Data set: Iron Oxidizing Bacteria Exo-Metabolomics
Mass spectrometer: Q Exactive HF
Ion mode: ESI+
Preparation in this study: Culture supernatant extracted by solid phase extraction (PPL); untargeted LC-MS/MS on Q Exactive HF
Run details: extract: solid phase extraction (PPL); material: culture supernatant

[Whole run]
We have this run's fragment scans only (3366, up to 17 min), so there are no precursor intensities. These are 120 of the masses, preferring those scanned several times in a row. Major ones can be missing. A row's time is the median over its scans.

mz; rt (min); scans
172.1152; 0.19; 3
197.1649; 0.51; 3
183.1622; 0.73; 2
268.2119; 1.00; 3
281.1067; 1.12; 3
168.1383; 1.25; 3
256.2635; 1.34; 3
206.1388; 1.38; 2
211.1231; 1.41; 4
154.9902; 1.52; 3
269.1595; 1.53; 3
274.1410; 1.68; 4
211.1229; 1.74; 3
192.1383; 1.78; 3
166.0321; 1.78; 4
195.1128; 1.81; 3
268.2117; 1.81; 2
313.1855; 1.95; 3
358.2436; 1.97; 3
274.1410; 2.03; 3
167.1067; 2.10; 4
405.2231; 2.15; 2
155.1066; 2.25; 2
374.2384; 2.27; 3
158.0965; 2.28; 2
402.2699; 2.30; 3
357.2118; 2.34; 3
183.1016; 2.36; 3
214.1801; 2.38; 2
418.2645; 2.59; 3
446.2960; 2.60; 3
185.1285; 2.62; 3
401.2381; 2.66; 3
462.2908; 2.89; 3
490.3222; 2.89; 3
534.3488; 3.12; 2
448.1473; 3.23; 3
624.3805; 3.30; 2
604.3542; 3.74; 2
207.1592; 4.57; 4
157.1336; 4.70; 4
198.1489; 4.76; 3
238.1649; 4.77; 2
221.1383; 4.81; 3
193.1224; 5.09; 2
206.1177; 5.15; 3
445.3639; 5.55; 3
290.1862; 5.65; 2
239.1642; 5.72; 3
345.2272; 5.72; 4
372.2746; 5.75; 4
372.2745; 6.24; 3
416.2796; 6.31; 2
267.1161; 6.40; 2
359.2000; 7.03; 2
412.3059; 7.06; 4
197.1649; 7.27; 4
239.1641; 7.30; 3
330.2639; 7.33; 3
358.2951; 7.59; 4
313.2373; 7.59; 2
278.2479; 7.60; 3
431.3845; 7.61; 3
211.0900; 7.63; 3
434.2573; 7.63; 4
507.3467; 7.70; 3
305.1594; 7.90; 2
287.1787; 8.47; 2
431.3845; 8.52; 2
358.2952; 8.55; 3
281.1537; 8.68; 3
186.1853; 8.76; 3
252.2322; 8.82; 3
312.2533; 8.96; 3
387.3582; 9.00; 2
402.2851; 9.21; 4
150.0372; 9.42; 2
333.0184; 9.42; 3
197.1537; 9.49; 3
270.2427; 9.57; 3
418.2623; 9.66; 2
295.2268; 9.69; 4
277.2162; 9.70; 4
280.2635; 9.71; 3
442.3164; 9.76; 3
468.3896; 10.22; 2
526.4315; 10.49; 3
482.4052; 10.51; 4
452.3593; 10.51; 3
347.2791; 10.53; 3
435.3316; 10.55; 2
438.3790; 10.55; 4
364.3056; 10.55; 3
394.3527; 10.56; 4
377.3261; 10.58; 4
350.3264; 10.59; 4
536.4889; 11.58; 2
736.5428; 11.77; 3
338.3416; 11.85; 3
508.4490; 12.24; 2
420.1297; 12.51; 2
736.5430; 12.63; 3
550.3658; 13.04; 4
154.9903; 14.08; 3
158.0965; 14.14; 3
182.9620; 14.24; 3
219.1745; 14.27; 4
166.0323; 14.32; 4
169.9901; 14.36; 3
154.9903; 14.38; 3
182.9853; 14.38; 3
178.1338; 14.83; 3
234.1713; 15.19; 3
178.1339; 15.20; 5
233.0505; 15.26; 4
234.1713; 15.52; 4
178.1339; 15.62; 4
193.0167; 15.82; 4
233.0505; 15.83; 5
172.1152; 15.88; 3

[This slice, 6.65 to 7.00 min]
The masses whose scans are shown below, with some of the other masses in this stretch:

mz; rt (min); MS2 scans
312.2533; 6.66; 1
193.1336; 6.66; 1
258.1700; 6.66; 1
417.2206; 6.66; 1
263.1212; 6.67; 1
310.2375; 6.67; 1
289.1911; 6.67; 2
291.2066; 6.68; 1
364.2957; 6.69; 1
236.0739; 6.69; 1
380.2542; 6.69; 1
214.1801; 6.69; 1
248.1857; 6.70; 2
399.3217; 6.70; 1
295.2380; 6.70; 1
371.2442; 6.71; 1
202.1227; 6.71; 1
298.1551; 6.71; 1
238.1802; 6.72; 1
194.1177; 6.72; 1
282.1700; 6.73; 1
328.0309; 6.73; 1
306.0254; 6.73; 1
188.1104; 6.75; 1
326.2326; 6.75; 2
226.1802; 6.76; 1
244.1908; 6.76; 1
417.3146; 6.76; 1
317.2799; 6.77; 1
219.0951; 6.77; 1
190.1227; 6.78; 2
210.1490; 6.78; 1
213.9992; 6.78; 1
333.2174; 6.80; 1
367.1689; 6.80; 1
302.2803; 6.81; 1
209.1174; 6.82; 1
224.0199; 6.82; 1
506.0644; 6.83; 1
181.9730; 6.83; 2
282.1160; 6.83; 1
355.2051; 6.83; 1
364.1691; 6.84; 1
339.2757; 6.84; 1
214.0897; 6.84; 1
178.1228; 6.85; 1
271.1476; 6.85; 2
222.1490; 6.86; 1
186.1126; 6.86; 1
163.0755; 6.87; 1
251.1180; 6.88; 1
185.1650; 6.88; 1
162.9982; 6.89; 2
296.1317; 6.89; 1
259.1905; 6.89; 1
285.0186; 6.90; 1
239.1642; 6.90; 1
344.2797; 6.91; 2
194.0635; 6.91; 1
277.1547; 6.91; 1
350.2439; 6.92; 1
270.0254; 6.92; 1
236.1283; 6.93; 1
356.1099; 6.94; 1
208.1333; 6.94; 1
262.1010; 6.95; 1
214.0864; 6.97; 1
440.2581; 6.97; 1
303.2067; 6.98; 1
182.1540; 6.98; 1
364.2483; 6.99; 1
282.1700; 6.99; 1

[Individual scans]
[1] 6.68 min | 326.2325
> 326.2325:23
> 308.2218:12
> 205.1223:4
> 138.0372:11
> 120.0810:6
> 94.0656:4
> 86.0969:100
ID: C18H32NO4+; most likely C18H31NO4 as [M+H]+. No structure assigned. Class: Fatty Acyls.
Fragment ions:
  86.0969 C5H12N+
  120.0810 C8H10N+
  326.2325 C18H32NO4+ (precursor)

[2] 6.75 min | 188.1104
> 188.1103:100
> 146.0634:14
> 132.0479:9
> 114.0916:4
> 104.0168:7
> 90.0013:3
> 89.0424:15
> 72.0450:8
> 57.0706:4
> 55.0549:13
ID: Composition C9H18NOS+; not identified further.
Fragment ions:
  55.0549 C4H7+
  57.0706 C4H9+
  72.0450 C3H6NO+
  89.0424 C4H9S+ (loss of C5H9NO)
  90.0013 C2H4NOS+ (loss of C7H14)
  104.0168 C3H6NOS+ (loss of C6H12)
  114.0916 C6H12NO+ (loss of C3H6S)
  132.0479 C5H10NOS+ (loss of C4H8)
  146.0634 C6H12NOS+ (loss of C3H6)
  188.1103 C9H18NOS+ (precursor)

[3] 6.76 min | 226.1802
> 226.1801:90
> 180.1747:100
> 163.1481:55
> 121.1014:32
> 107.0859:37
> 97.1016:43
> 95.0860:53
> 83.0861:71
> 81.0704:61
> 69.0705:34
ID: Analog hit: FA 13:1;O2 | [M+H-H2O]+ | delta -0.9840 | +HN -O. 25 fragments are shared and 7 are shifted. Ion formula C13H24NO2+. Reads as O replaced by NH (such as acid to amide). Treat the relationship as a lead only.
Fragment ions:
  69.0705 C5H9+
  81.0704 C6H9+
  83.0861 C6H11+
  95.0860 C7H11+
  97.1016 C7H13+
  107.0859 C8H11+
  121.1014 C9H13+
  163.1481 C12H19+ (loss of CH5NO2)
  180.1747 C12H22N+ (loss of CH2O2)
  226.1801 C13H24NO2+ (precursor)

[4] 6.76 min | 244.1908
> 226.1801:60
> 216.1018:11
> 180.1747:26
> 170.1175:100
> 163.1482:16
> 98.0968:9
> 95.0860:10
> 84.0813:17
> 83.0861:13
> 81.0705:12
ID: C13H26NO3+; most likely C13H25NO3 as [M+H]+. No structure assigned.
Ranked candidates for C13H25NO3 [M+H]+:
  0.07 13-amino-13-oxotridecanoic acid, NC(=O)CCCCCCCCCCCC(=O)O (in silico)
  0.05 CC(C)CNC(=O)CCCCCCCC(=O)O (in silico)
  0.04 9-(butylamino)-9-oxononanoic acid, CCCCNC(=O)CCCCCCCC(=O)O
  0.84 other
Fragment ions:
  81.0705 C6H9+
  83.0861 C6H11+
  84.0813 C5H10N+
  95.0860 C7H11+
  98.0968 C6H12N+
  163.1482 C12H19+
  170.1175 C9H16NO2+ (loss of C4H10O)
  180.1747 C12H22N+ (loss of CH2O2 + H2O)
  226.1801 C13H24NO2+ (loss of H2O)

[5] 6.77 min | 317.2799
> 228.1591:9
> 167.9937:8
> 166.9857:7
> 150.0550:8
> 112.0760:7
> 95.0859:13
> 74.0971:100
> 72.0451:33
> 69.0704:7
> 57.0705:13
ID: Ion formula probably C17H37N2O3+.
Fragment ions:
  57.0705 C4H9+
  69.0704 C5H9+
  72.0451 C3H6NO+
  74.0971 C4H12N+
  95.0859 C7H11+
  112.0760 C6H10NO+

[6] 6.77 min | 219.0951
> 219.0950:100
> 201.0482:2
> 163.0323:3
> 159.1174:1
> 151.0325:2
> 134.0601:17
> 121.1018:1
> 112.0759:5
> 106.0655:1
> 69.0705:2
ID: Neutral losses: C4H8 to 163.0323, C5H8 to 151.0325. Fragments with one fitting formula: 159.1174 C12H15+, 106.0655 C7H8N+.

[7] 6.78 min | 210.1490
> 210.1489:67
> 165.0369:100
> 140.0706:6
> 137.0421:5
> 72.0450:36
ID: Ion formula probably C12H20NO2+.

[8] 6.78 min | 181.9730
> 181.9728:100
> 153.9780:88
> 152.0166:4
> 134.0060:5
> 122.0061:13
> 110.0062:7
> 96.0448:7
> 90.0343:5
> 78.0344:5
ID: C7H4NOS2+; most likely C7H3NOS2 as [M+H]+. No structure assigned.
Fragment ions:
  78.0344 C5H4N+
  90.0343 C6H4N+ (loss of COS2)
  110.0062 C5H4NS+ (loss of C2OS)
  122.0061 C6H4NS+ (loss of COS)
  134.0060 C7H4NS+ (loss of OS)
  153.9780 C6H4NS2+ (loss of CO)
  181.9728 C7H4NOS2+ (precursor)

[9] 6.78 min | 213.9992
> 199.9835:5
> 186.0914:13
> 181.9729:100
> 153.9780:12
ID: C8H8NO2S2+; most likely C8H7NO2S2 as [M+H]+. No structure assigned.
Fragment ions:
  153.9780 C6H4NS2+ (loss of C2H4O2)
  181.9729 C7H4NOS2+ (loss of CH4O)
  199.9835 C7H6NO2S2+ (loss of CH2)

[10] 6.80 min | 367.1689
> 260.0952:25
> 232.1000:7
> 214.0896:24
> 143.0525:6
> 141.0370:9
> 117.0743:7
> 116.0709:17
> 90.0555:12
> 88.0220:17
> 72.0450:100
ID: Ranked ion formulas (unconfirmed): C18H27N2O4S+, score 0.81. Top candidate: [M+H]+ of C18H26N2O4S. Under C18H27N2O4S+: fragment formulas: 260.0952 C11H18NO4S+, 214.0896 C10H16NO2S+, 143.0525 C7H11OS+, 141.0370 C7H9OS+, 116.0709 C5H10NO2+, 90.0555 C3H8NO2+, 88.0220 C3H6NS+, 72.0450 C3H6NO+.

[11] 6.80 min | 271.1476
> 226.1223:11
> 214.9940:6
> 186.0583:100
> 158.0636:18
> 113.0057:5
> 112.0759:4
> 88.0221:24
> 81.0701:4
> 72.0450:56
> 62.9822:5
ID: C13H23N2O2S+; most likely C13H22N2O2S as [M+H]+. No structure assigned. This scan alone may not settle the call.
Fragment ions:
  72.0450 C3H6NO+
  81.0701 C6H9+
  88.0221 C3H6NS+
  112.0759 C6H10NO+
  113.0057 C5H5OS+
  158.0636 C7H12NOS+
  186.0583 C8H12NO2S+ (loss of C5H11N)

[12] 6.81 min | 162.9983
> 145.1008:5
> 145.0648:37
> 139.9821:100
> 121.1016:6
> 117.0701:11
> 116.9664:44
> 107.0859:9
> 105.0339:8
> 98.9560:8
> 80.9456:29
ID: Reads as inorganic or metal-containing ion.

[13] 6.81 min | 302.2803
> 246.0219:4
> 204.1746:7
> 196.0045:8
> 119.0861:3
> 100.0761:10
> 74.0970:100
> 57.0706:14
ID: Fragments with one fitting formula: 100.0761 C5H10NO+, 74.0970 C4H12N+. Ranked ion formulas (unconfirmed): C16H36N3O2+, score 0.26.

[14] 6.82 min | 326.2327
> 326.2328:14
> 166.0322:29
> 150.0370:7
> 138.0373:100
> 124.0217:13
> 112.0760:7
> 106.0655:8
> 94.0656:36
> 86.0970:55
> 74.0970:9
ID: Composition C18H32NO4+; not identified further. This scan alone may not settle the call. Much of the strong signal is not assigned to this ion.

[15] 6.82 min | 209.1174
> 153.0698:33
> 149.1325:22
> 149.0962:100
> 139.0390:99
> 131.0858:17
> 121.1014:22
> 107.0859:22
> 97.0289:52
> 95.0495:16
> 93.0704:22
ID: Level 3: related to the [M+H-H2O]+ ion of Dihydrojasmonic Acid, CCCCCC1C(=O)CCC1CC(=O)O, with +O -H2 (+13.9793 Da). (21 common, 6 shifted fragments) That gives C12H17O3+. The formula is firmer than the structure.
Fragment ions:
  93.0704 C7H9+
  95.0495 C6H7O+
  97.0289 C5H5O2+
  107.0859 C8H11+
  121.1014 C9H13+ (loss of C3H4O3)
  131.0858 C10H11+ (loss of C2H6O3)
  139.0390 C7H7O3+ (loss of C5H10)
  149.0962 C10H13O+ (loss of C2H4O2)

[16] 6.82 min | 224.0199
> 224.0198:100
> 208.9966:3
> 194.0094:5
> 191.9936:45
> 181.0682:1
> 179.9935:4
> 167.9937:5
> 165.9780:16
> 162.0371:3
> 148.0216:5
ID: Ion formula probably C10H10NOS2+.
Ranked candidates for C10H11NO2S2 [M+H-H2O]+:
  0.12 COC(O)CSc1nc2ccccc2s1 (in silico)
  0.88 other
Fragment ions:
  148.0216 C8H6NS+ (loss of C2H4OS)
  162.0371 C9H8NS+ (loss of CH2OS)
  165.9780 C7H4NS2+ (loss of C3H6O)
  167.9937 C7H6NS2+ (loss of C3H4O)
  179.9935 C8H6NS2+ (loss of C2H4O)
  191.9936 C9H6NS2+ (loss of CH4O)
  194.0094 C9H8NS2+ (loss of CH2O)
  224.0198 C10H10NOS2+ (precursor)

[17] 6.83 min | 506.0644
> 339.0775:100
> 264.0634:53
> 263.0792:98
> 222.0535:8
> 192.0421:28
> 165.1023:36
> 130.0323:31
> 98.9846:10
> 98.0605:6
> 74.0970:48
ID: Fragments with one fitting formula: 165.1023 C9H13N2O+, 98.0605 C5H8NO+, 74.0970 C4H12N+.

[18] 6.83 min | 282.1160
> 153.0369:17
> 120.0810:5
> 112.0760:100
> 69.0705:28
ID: C14H20NO3S+; most likely C14H19NO3S as [M+H]+. No structure assigned.
Fragment ions:
  69.0705 C5H9+
  112.0760 C6H10NO+
  120.0810 C8H10N+
  153.0369 C8H9OS+

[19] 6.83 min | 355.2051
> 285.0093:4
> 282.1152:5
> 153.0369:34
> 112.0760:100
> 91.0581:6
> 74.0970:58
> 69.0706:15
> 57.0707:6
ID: Ranked ion formulas (unconfirmed): C18H31N2O3S+, score 0.85. Top candidate: [M+H]+ of C18H30N2O3S. Under C18H31N2O3S+: peaks explained: 153.0369 C8H9OS+, 112.0760 C6H10NO+, 91.0581 C4H11S+, 74.0970 C4H12N+, 69.0706 C5H9+, 57.0707 C4H9+.

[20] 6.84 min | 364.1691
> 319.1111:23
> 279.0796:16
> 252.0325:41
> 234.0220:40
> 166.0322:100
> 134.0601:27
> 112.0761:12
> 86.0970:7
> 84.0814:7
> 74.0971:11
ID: Neutral losses: C2H7N to 319.1111. Fragments with one fitting formula: 134.0601 C8H8NO+, 112.0761 C6H10NO+, 86.0970 C5H12N+, 84.0814 C5H10N+, 74.0971 C4H12N+.

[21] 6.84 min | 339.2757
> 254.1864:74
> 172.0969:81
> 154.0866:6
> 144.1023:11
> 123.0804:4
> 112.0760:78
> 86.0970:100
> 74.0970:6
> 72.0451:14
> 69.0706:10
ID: Fragments with one fitting formula: 154.0866 C8H12NO2+, 144.1023 C7H14NO2+, 112.0760 C6H10NO+, 86.0970 C5H12N+, 74.0970 C4H12N+. Commonly read as 86.0970 (leucine or isoleucine immonium), though other structures fit.

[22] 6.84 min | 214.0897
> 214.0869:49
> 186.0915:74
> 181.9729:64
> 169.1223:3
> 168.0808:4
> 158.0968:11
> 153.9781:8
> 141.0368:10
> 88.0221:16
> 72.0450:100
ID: Fragments with one fitting formula: 72.0450 C3H6NO+.

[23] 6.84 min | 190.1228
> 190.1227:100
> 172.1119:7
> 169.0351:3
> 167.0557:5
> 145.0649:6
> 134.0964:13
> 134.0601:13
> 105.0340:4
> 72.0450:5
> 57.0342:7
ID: Composition C12H16NO+; not identified further.
Fragment ions:
  57.0342 C3H5O+
  72.0450 C3H6NO+
  105.0340 C7H5O+ (loss of C5H11N)
  134.0601 C8H8NO+ (loss of C4H8)
  134.0964 C9H12N+ (loss of C3H4O)
  145.0649 C10H9O+ (loss of C2H7N)
  172.1119 C12H14N+ (loss of H2O)
  190.1227 C12H16NO+ (precursor)

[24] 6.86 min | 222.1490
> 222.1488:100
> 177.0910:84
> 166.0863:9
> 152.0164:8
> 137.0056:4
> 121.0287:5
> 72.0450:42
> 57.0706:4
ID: Composition C13H20NO2+; not identified further. Class: Benzene and substituted derivatives.
Fragment ions:
  57.0706 C4H9+
  72.0450 C3H6NO+
  121.0287 C7H5O2+
  166.0863 C9H12NO2+ (loss of C4H8)
  177.0910 C11H13O2+ (loss of C2H7N)
  222.1488 C13H20NO2+ (precursor)

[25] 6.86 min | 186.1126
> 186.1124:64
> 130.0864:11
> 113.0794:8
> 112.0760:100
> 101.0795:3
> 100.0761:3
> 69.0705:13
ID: C9H16NO3+; most likely C9H15NO3 as [M+H]+. No structure assigned.
Fragment ions:
  69.0705 C5H9+
  112.0760 C6H10NO+ (loss of C3H6O2)
  130.0864 C6H12NO2+ (loss of C3H4O)
  186.1124 C9H16NO3+ (precursor)

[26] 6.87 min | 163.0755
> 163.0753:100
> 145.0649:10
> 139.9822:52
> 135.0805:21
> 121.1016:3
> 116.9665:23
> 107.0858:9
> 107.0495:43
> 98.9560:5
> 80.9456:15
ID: Composition C10H11O2+; not identified further. This scan alone may not settle the call.

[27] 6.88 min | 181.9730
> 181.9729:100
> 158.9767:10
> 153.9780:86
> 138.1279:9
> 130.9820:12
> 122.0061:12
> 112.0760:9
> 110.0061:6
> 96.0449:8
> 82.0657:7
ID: Ion formula probably C7H4NOS2+. The call may need more than this one scan.
Fragment ions:
  110.0061 C5H4NS+ (loss of C2OS)
  122.0061 C6H4NS+ (loss of COS)
  153.9780 C6H4NS2+ (loss of CO)
  181.9729 C7H4NOS2+ (precursor)

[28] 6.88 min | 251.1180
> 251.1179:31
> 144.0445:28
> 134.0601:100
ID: C16H15N2O+; most likely C16H14N2O as [M+H]+. No structure assigned.
Ranked candidates for C16H14N2O [M+H]+:
  0.26 1H-indol-3-yl-[4-(methylamino)phenyl]methanone, CNc1ccc(C(=O)c2c[nH]c3ccccc23)cc1
  0.74 other
Fragment ions:
  134.0601 C8H8NO+
  144.0445 C9H6NO+
  251.1179 C16H15N2O+ (precursor)

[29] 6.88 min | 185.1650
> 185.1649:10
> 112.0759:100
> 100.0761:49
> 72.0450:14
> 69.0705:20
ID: Composition C10H21N2O+; not identified further.
Fragment ions:
  69.0705 C5H9+
  72.0450 C3H6NO+
  100.0761 C5H10NO+ (loss of C5H11N)
  112.0759 C6H10NO+ (loss of C4H11N)
  185.1649 C10H21N2O+ (precursor)

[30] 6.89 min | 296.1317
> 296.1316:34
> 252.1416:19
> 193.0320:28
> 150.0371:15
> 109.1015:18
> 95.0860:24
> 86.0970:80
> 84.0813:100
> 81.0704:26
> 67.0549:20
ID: Ion formula probably C15H22NO3S+.
Fragment ions:
  67.0549 C5H7+
  81.0704 C6H9+
  84.0813 C5H10N+
  86.0970 C5H12N+
  95.0860 C7H11+
  109.1015 C8H13+
  150.0371 C8H8NS+
  193.0320 C10H9O2S+
  252.1416 C14H22NOS+ (loss of CO2)
  296.1316 C15H22NO3S+ (precursor)

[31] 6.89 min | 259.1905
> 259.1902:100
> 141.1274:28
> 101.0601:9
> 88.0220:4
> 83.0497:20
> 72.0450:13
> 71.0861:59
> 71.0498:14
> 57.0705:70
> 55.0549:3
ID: Composition C14H27O4+; not identified further. Class: Fatty Acyls.
Fragment ions:
  55.0549 C4H7+
  57.0705 C4H9+
  71.0498 C4H7O+
  71.0861 C5H11+
  83.0497 C5H7O+
  101.0601 C5H9O2+
  141.1274 C9H17O+
  259.1902 C14H27O4+ (precursor)

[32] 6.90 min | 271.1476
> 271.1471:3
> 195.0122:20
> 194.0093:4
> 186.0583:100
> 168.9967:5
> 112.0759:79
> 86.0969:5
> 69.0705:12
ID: C13H23N2O2S+; most likely C13H22N2O2S as [M+H]+. No structure assigned.
Ranked candidates for C13H22N2O2S [M+H]+:
  0.10 O=C(CSC(=O)N1CCCCC1)N1CCCCC1 (in silico)
  0.90 other
Fragment ions:
  69.0705 C5H9+
  86.0969 C5H12N+
  112.0759 C6H10NO+
  186.0583 C8H12NO2S+ (loss of C5H11N)
  271.1471 C13H23N2O2S+ (precursor)

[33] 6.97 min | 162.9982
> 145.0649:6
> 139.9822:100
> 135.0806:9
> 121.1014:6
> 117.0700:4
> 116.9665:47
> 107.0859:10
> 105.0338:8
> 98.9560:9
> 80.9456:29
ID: Reads as inorganic or metal-containing ion.

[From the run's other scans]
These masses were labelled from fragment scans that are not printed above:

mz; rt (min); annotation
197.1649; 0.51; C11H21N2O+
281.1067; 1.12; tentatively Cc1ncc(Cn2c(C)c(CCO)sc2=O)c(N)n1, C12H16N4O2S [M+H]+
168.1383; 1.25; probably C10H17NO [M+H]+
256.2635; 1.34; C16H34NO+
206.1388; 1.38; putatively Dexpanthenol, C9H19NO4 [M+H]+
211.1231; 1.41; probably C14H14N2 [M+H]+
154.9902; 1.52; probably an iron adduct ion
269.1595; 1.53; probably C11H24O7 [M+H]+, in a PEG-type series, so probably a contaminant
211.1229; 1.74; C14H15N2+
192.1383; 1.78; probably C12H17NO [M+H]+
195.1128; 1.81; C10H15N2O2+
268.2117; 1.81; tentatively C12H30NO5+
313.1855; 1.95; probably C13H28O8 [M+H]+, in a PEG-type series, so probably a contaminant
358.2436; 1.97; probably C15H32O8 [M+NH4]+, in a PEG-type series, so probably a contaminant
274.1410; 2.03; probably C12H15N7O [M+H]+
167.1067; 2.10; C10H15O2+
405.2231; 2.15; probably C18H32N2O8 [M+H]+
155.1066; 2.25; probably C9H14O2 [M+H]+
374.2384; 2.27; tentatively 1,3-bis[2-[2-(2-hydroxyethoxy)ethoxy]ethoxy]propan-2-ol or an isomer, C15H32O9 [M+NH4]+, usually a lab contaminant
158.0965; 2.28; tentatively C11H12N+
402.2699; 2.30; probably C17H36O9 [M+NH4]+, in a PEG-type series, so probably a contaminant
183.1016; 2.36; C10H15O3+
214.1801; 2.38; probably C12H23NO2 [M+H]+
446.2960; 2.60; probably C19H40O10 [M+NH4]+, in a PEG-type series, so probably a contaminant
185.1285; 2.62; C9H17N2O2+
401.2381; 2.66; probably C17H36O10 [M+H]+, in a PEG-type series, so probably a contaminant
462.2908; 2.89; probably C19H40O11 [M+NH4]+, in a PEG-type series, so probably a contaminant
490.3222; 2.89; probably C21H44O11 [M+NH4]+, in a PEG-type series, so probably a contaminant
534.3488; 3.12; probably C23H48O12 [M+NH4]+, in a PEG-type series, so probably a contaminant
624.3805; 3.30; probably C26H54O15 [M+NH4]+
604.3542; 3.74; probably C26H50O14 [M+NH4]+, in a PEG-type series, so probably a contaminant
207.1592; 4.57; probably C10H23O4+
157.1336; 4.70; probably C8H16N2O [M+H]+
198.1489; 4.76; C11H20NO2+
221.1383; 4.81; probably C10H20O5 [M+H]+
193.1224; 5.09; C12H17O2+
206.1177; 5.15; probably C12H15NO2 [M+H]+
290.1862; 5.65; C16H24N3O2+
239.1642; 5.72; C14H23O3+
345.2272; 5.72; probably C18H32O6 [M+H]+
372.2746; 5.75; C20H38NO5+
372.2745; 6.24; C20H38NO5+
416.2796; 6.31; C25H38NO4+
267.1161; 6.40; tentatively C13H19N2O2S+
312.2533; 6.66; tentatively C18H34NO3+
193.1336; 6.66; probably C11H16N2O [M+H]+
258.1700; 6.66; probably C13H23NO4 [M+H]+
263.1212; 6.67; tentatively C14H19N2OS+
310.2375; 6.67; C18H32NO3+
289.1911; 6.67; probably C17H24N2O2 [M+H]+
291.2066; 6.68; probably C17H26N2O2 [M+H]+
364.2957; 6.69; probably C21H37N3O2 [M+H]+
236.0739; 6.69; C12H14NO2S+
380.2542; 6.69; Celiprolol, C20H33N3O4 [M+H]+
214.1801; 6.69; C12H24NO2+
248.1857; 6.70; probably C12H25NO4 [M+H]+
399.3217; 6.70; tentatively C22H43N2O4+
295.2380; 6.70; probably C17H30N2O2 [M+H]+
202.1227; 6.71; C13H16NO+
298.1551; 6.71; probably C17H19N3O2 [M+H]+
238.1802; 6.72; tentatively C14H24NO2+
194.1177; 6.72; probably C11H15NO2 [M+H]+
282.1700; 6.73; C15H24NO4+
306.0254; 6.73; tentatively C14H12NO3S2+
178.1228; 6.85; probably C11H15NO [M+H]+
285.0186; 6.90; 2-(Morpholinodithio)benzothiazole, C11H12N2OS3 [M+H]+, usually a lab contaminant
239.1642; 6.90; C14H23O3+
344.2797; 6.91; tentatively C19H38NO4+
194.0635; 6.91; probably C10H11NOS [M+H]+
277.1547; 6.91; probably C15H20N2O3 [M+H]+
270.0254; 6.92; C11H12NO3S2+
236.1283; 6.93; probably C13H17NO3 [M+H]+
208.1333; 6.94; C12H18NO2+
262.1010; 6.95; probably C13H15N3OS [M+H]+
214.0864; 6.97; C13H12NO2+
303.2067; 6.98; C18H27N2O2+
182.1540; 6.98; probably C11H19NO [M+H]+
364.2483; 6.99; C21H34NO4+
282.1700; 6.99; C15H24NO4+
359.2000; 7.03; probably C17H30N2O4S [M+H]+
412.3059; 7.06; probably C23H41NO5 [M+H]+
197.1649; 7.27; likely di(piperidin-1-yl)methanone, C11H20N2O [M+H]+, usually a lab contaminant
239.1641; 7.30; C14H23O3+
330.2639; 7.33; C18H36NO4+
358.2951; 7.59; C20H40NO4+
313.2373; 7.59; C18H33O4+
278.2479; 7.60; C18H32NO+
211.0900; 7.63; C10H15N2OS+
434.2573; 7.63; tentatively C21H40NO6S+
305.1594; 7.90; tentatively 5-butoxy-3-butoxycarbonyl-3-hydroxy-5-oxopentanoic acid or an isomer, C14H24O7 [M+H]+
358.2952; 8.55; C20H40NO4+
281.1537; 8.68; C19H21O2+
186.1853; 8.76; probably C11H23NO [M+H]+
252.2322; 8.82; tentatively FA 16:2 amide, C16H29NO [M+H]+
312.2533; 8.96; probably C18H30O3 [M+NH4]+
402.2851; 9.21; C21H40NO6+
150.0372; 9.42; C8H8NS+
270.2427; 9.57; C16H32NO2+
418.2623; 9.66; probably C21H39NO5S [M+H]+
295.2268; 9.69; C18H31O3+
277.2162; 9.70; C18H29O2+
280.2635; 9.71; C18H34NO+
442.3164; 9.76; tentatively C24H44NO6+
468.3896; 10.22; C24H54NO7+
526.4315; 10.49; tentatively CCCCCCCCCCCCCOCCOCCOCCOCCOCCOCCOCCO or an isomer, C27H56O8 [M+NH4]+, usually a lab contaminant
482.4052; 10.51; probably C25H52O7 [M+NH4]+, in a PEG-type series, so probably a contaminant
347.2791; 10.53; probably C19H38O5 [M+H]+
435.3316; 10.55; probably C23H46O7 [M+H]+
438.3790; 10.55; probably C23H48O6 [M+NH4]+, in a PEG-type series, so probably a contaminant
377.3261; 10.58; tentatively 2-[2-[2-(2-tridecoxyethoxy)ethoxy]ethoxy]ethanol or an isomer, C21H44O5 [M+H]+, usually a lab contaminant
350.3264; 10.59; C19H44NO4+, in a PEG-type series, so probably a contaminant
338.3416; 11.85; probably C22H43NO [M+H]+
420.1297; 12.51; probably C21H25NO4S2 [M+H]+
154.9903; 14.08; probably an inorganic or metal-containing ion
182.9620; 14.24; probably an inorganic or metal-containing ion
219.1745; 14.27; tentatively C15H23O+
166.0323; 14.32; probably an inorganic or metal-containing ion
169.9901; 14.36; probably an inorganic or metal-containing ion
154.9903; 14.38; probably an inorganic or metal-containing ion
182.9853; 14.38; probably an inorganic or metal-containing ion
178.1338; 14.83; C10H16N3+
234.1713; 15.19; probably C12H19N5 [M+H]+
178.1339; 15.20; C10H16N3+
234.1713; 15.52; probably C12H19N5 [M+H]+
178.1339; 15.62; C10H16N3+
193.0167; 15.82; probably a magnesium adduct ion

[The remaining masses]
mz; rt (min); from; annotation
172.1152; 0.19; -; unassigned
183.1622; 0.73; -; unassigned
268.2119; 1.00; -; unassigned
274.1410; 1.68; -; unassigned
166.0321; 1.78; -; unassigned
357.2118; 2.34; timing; probably [M+H]+ of the molecule that gives 374.2384 (C15H32O9), usually a lab contaminant
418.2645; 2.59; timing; probably [M+NH4]+ of the molecule that gives 401.2381 (C17H36O10), in a PEG-type series, so probably a contaminant
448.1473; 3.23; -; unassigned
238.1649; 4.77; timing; probably [M+NH4]+ of the molecule that gives 221.1383 (C10H20O5)
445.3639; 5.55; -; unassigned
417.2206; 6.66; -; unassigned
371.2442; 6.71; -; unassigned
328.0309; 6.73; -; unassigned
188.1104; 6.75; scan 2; C9H18NOS+
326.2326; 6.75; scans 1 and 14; probably C18H31NO4 [M+H]+
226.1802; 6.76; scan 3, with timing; probably [M+H-H2O]+ of the molecule that gives 244.1908 (C13H25NO3)
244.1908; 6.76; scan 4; probably C13H25NO3 [M+H]+
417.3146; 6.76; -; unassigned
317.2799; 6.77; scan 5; tentatively C17H37N2O3+
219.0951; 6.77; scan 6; unassigned
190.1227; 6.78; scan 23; C12H16NO+
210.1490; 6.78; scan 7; tentatively C12H20NO2+
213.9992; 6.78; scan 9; probably C8H7NO2S2 [M+H]+
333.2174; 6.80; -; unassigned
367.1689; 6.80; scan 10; unassigned
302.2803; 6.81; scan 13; unassigned
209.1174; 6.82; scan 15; C12H17O3+
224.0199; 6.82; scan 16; tentatively C10H10NOS2+
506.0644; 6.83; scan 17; unassigned
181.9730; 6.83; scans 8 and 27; probably C7H3NOS2 [M+H]+
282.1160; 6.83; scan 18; probably C14H19NO3S [M+H]+
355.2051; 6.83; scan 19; unassigned
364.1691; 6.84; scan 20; unassigned
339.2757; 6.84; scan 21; unassigned
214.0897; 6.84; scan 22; unassigned
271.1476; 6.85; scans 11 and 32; probably C13H22N2O2S [M+H]+
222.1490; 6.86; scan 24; C13H20NO2+
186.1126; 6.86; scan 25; probably C9H15NO3 [M+H]+
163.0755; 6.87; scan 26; probably C10H11O2+
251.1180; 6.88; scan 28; probably C16H14N2O [M+H]+
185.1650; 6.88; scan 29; C10H21N2O+
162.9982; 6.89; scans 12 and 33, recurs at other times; probably an inorganic or metal-containing ion (perhaps background, or a peak's tail)
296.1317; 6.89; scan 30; tentatively C15H22NO3S+
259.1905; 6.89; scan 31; C14H27O4+
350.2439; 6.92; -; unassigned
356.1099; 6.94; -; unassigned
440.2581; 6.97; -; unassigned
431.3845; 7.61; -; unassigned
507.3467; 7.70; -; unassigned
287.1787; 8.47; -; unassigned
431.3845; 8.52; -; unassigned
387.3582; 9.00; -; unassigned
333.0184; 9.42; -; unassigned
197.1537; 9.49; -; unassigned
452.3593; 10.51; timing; probably [M+NH4]+ of the molecule that gives 435.3316 (C23H46O7)
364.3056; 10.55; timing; probably [M+NH4]+ of the molecule that gives 347.2791 (C19H38O5)
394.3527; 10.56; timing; probably [M+NH4]+ of the molecule that gives 377.3261 (C21H44O5), usually a lab contaminant
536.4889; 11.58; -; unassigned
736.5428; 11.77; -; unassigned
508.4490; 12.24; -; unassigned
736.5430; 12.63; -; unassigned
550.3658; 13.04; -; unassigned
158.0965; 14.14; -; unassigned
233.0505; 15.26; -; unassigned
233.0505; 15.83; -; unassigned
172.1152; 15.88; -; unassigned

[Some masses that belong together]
- At 2.27 min, 2 masses probably come from one molecule, tentatively 1,3-bis[2-[2-(2-hydroxyethoxy)ethoxy]ethoxy]propan-2-ol or an isomer (C15H32O9), usually a lab contaminant: 374.2384 [M+NH4]+ and 357.2118 [M+H]+.
- At 2.66 min, 2 masses probably come from one molecule, C17H36O10, in a PEG-type series, so probably a contaminant: 401.2381 [M+H]+ and 418.2645 [M+NH4]+.
- At 4.81 min, 2 masses probably come from one molecule, C10H20O5: 221.1383 [M+H]+ and 238.1649 [M+NH4]+.
- At 6.76 min, 2 masses probably come from one molecule, C13H25NO3: 244.1908 [M+H]+ and 226.1802 [M+H-H2O]+.
- At 10.53 min, 2 masses probably come from one molecule, C19H38O5: 347.2791 [M+H]+ and 364.3056 [M+NH4]+.
- At 10.55 min, 2 masses probably come from one molecule, C23H46O7: 435.3316 [M+H]+ and 452.3593 [M+NH4]+.
- At 10.58 min, 2 masses probably come from one molecule, tentatively 2-[2-[2-(2-tridecoxyethoxy)ethoxy]ethoxy]ethanol or an isomer (C21H44O5), usually a lab contaminant: 377.3261 [M+H]+ and 394.3527 [M+NH4]+.